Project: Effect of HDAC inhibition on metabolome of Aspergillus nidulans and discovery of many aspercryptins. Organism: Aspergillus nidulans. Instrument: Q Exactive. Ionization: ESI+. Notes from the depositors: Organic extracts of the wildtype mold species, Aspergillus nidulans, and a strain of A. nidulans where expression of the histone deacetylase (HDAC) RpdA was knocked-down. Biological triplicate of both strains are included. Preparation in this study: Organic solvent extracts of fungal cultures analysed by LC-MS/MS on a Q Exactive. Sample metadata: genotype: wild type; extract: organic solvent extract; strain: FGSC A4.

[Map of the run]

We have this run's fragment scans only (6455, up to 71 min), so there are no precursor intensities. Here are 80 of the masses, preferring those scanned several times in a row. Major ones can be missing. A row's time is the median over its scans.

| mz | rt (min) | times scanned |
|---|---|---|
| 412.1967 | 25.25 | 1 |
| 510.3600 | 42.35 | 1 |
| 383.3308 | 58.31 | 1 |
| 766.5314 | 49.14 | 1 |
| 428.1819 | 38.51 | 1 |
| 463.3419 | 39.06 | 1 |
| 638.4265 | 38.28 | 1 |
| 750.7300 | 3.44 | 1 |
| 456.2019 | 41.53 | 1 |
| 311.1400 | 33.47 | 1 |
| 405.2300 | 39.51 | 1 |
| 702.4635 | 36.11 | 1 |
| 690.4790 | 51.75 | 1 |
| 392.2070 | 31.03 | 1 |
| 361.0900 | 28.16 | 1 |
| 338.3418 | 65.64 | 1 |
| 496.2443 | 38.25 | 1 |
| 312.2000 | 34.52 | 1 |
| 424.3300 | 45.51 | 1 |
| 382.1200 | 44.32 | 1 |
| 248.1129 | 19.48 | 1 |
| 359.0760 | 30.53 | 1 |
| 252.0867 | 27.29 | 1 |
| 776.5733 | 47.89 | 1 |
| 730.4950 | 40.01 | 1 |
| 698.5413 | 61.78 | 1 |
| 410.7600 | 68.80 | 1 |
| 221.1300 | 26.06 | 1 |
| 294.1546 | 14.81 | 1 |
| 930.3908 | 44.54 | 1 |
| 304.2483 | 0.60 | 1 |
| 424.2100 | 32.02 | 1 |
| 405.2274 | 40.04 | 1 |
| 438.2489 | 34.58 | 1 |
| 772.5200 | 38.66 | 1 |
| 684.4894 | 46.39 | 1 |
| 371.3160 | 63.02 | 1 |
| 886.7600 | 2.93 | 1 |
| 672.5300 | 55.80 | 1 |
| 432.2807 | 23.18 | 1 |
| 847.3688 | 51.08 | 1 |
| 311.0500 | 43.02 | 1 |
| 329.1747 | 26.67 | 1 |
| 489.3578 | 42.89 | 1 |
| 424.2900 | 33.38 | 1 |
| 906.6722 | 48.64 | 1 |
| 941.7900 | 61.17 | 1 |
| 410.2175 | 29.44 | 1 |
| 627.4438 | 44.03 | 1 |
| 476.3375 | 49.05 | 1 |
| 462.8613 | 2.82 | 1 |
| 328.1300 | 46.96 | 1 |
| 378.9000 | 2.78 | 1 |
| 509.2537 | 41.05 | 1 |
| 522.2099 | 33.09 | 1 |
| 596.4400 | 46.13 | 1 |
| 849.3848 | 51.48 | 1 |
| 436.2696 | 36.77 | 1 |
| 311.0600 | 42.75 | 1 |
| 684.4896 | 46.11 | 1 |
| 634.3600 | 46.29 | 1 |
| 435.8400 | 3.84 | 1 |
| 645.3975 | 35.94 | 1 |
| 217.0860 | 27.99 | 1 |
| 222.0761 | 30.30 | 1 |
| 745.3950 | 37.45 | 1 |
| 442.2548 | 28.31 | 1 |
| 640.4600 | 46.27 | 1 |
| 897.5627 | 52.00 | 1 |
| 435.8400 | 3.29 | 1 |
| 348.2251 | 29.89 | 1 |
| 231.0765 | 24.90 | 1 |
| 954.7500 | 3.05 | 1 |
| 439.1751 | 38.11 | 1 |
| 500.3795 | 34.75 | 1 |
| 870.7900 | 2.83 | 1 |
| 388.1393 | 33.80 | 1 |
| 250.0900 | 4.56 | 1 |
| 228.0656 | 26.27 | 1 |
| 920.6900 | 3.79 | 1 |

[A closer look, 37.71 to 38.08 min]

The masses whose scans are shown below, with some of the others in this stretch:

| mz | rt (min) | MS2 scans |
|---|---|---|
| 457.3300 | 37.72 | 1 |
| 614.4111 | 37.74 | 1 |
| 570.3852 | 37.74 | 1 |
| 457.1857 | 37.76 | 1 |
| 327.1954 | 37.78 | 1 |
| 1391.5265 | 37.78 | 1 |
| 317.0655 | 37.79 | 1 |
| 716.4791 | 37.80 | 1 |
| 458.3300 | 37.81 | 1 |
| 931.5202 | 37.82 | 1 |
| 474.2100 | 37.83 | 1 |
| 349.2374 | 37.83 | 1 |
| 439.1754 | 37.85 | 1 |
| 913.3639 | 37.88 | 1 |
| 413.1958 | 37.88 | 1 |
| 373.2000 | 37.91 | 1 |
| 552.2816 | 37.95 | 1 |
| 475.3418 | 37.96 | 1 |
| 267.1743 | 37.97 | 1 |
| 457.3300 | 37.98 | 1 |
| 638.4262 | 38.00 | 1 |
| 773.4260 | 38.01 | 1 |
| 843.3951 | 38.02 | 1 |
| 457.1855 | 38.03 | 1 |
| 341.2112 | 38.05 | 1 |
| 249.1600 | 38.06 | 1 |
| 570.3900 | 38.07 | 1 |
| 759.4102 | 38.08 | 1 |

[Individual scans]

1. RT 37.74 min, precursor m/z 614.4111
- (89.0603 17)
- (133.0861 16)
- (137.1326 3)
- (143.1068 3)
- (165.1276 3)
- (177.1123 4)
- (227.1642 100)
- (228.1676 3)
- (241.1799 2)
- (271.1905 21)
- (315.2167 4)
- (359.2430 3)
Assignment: Likely formula C29H56O12 ([M+NH4]+, ion C29H60NO12+). Confidence 0.96.

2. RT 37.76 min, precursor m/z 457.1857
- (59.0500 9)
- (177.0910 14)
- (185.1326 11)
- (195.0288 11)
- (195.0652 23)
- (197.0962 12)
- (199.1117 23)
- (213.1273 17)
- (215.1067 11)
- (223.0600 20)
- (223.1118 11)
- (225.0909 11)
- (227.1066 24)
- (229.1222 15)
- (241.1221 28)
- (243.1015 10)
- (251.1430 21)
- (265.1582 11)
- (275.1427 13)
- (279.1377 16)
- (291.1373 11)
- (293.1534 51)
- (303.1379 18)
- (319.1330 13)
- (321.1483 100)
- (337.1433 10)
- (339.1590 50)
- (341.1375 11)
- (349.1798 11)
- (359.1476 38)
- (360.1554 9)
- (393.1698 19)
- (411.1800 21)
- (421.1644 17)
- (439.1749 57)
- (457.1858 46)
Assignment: The ion is C25H29O8+. Confidence 1.00.
Structure candidates for C25H28O8 [M+H]+, most likely first:
  11% Brasilianoid I, C=C1C2(C)OC(=O)C3(O)C(C)OC(=O)C13C1(C)CCC3(C=CC(=O)OC3(C)C)C(C)=C1C2=O
  8% Dehydroaustinol, C=C1C2(C=CC(=O)OC2(C)C)CCC2(C)C13OC14C(=O)OC(C)(C(=C)C12C(=O)OC4C)C3O
  81% other

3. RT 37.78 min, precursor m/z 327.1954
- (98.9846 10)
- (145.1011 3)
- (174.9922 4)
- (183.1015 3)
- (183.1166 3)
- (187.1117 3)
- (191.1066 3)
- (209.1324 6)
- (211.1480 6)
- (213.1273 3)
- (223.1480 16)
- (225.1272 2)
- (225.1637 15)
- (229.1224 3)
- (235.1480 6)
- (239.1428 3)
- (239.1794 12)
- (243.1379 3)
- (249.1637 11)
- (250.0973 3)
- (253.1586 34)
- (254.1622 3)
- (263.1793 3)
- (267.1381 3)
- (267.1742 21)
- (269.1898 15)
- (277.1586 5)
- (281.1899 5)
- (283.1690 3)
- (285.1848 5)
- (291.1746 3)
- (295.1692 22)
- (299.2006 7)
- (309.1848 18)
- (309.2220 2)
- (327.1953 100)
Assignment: The ion is C21H27O3+. Confidence 1.00.

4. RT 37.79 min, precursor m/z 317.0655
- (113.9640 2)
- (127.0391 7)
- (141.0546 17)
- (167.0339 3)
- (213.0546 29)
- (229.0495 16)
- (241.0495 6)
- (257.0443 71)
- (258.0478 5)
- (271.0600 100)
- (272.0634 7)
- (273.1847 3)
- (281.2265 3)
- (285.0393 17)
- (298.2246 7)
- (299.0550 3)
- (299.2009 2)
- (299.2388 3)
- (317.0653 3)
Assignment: The ion is C16H13O7+. Confidence 1.00.

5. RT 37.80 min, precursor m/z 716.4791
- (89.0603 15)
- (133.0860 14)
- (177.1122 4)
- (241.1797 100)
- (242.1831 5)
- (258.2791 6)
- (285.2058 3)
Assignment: Likely formula C34H66O14 ([M+NH4]+, ion C34H70NO14+). Confidence 0.97.

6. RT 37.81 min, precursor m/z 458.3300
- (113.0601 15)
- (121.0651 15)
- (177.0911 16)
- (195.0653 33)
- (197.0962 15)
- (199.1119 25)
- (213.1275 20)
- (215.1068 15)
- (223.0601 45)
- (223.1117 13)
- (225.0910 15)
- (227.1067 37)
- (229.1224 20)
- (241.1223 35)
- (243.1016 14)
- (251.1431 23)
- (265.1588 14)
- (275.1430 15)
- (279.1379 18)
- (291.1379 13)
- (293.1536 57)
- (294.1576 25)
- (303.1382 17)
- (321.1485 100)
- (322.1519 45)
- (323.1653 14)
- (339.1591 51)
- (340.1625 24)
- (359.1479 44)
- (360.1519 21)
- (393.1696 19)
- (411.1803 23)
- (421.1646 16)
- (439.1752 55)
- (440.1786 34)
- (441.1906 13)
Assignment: By mass alone: 121.0651 C8H9O+, 113.0601 C6H9O2+. Formula: undetermined. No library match.

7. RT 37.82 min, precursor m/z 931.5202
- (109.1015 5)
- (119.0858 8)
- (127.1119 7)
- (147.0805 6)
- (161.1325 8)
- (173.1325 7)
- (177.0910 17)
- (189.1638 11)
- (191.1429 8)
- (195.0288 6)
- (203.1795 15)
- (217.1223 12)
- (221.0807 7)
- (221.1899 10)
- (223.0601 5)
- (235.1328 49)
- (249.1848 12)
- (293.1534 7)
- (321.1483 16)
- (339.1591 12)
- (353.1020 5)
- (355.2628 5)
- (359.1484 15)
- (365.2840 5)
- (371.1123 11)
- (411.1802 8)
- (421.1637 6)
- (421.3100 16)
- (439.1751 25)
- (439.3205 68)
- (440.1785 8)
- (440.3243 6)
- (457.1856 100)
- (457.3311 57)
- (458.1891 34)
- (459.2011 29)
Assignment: By mass alone: 173.1325 C13H17+, 161.1325 C12H17+, 119.0858 C9H11+, 109.1015 C8H13+. Formula: undetermined. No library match.

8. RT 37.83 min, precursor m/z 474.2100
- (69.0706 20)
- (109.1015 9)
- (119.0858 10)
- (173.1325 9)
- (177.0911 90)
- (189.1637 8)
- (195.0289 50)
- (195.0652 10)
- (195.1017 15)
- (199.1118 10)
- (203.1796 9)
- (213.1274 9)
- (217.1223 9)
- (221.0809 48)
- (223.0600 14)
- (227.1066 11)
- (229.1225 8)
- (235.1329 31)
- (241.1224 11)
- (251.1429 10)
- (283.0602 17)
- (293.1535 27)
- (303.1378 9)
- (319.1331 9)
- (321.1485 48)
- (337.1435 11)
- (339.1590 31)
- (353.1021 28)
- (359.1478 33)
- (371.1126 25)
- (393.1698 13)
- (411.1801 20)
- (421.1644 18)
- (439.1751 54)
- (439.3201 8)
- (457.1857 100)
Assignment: Likely formula C25H28O8 ([M+NH4]+, ion C25H32NO8+). Confidence 0.93.
Structure candidates for C25H28O8 [M+NH4]+, most likely first:
  17% Dehydroaustinol, C=C1C2(C=CC(=O)OC2(C)C)CCC2(C)C13OC14C(=O)OC(C)(C(=C)C12C(=O)OC4C)C3O
  6% Brasilianoid I, C=C1C2(C)OC(=O)C3(O)C(C)OC(=O)C13C1(C)CCC3(C=CC(=O)OC3(C)C)C(C)=C1C2=O
  3% C=C1C2(C)CC3C4(C)OC(C5OC56C4=CC(=O)OC6(C)C)C3(C)C13C(=O)OC(C)C3(O)C2=O
  74% other

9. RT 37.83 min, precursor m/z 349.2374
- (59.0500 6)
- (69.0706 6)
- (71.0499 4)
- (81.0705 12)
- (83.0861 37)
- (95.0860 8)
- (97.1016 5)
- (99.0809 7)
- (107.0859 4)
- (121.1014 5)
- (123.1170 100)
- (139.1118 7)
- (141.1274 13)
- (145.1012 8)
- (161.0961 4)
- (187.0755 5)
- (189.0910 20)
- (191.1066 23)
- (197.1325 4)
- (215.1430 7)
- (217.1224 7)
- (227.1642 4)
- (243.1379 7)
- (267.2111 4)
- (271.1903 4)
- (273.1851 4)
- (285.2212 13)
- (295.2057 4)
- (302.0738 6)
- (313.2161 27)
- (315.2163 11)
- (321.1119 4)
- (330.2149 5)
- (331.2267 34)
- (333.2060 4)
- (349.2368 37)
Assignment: The ion is C21H33O4+. Confidence 0.99.

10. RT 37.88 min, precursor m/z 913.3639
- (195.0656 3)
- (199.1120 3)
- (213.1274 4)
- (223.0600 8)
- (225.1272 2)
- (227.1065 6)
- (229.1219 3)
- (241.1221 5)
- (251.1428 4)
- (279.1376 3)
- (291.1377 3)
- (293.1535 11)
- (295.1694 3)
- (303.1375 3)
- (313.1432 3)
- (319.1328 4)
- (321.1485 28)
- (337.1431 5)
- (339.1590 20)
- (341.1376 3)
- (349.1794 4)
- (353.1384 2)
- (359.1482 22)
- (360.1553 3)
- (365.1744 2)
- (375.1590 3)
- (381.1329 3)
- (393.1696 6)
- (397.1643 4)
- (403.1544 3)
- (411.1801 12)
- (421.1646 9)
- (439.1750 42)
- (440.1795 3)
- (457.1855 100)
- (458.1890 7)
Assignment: The ion is C50H57O16+. Confidence 0.93.

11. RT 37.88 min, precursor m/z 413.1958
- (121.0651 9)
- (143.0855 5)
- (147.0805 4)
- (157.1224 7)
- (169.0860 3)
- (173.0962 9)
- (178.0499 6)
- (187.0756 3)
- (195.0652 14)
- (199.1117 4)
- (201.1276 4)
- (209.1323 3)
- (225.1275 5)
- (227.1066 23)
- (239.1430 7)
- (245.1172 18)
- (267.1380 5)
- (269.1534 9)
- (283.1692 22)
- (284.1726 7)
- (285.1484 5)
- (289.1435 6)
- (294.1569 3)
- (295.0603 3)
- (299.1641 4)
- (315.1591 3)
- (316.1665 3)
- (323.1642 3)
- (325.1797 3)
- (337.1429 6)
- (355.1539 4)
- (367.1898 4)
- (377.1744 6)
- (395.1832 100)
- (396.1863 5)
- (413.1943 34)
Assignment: Ion formula probably C24H29O6+. May be an in-source fragment.

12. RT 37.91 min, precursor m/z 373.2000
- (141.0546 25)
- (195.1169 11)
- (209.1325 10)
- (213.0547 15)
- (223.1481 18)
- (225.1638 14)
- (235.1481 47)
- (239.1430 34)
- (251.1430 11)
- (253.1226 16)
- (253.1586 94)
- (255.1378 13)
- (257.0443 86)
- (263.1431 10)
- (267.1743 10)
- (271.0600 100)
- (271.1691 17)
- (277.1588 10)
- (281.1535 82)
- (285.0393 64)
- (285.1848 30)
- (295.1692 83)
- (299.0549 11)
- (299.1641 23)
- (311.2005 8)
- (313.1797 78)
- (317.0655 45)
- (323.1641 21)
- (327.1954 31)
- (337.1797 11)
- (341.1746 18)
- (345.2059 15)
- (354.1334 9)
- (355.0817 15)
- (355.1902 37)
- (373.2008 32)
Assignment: Losses from the precursor: H2O to 355.1902, CH4O to 341.1746, CH2O2 to 327.1954, C2H4O2 to 313.1797. The ion is C22H29O5+. Confidence 1.00.

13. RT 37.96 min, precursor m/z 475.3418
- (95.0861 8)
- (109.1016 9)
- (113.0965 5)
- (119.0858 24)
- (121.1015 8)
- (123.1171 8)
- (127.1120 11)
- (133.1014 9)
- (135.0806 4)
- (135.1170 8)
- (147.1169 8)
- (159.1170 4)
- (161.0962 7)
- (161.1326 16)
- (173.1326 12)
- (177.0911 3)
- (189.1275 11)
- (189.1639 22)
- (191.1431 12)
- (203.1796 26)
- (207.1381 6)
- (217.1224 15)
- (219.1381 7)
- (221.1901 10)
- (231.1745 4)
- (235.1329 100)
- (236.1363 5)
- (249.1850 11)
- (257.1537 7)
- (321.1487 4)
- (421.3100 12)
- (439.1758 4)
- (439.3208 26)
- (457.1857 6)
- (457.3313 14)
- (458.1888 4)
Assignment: The ion is C29H47O5+. Confidence 0.98.

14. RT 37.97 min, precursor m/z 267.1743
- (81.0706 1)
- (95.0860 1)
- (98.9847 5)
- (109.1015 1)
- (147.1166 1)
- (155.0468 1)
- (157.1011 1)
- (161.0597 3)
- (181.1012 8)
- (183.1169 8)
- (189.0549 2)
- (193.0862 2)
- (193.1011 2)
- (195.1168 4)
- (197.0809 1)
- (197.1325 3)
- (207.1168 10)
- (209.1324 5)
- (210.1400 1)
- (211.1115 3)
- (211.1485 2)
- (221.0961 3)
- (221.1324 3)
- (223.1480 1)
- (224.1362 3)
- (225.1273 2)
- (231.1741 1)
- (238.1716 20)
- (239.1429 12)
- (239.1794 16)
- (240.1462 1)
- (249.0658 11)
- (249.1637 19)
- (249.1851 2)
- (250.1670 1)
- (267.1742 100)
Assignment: The ion is C19H23O+. Confidence 0.99.

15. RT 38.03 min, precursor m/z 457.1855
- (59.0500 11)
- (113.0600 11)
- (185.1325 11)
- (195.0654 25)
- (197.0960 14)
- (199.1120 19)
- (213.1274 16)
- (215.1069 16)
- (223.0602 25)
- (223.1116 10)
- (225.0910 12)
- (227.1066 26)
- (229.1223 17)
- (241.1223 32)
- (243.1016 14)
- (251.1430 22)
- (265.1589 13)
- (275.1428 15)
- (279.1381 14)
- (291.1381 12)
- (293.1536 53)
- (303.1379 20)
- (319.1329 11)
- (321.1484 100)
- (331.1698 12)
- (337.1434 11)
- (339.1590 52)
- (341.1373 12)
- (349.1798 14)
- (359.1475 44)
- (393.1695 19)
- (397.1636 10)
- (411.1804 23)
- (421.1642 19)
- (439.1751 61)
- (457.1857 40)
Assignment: The ion is C25H29O8+. Confidence 1.00.
Structure candidates for C25H28O8 [M+H]+, most likely first:
  11% Brasilianoid I, C=C1C2(C)OC(=O)C3(O)C(C)OC(=O)C13C1(C)CCC3(C=CC(=O)OC3(C)C)C(C)=C1C2=O
  8% Dehydroaustinol, C=C1C2(C=CC(=O)OC2(C)C)CCC2(C)C13OC14C(=O)OC(C)(C(=C)C12C(=O)OC4C)C3O
  81% other

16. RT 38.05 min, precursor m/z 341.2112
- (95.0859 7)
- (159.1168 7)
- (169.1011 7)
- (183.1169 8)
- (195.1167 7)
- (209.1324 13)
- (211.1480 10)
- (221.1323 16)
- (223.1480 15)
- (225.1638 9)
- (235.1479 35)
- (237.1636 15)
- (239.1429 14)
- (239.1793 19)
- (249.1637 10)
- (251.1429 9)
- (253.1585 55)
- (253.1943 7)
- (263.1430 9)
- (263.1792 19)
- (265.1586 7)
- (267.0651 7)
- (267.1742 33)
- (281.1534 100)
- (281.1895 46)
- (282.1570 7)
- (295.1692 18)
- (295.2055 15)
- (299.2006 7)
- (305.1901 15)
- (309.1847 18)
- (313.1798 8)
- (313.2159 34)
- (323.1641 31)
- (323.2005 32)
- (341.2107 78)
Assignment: The ion is C22H29O3+. Confidence 1.00.

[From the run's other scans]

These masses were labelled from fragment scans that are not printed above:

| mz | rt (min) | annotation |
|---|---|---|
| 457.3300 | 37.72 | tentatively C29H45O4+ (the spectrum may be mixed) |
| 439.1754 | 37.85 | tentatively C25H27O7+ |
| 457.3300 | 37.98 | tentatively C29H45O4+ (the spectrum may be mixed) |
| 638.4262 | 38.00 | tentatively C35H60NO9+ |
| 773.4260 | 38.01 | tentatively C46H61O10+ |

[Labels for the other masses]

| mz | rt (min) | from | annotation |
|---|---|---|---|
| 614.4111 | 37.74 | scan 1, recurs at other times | probably C29H56O12 [M+NH4]+ (perhaps background, or a peak's tail) |
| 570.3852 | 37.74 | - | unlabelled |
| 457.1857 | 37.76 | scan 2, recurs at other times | C25H29O8+ (perhaps background, or a peak's tail) |
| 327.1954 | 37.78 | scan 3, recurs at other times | C21H27O3+ (perhaps background, or a peak's tail) |
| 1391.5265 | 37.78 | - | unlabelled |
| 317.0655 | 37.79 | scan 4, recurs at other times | C16H13O7+ (perhaps background, or a peak's tail) |
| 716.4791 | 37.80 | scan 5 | probably C34H66O14 [M+NH4]+ |
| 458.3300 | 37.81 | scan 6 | unlabelled |
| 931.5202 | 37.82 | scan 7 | unlabelled |
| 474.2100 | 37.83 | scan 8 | probably C25H28O8 [M+NH4]+ |
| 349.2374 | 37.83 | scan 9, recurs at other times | C21H33O4+ (perhaps background, or a peak's tail) |
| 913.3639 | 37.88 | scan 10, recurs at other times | C50H57O16+ (perhaps background, or a peak's tail) |
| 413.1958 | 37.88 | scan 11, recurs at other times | tentatively C24H29O6+ (perhaps background, or a peak's tail) |
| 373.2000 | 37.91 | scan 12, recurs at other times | C22H29O5+ (perhaps background, or a peak's tail) |
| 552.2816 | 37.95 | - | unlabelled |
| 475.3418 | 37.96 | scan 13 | C29H47O5+ |
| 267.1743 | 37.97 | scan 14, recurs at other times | C19H23O+ (perhaps background, or a peak's tail) |
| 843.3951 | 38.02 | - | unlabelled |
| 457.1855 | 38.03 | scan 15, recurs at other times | C25H29O8+ (perhaps background, or a peak's tail) |
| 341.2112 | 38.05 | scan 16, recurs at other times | C22H29O3+ (perhaps background, or a peak's tail) |
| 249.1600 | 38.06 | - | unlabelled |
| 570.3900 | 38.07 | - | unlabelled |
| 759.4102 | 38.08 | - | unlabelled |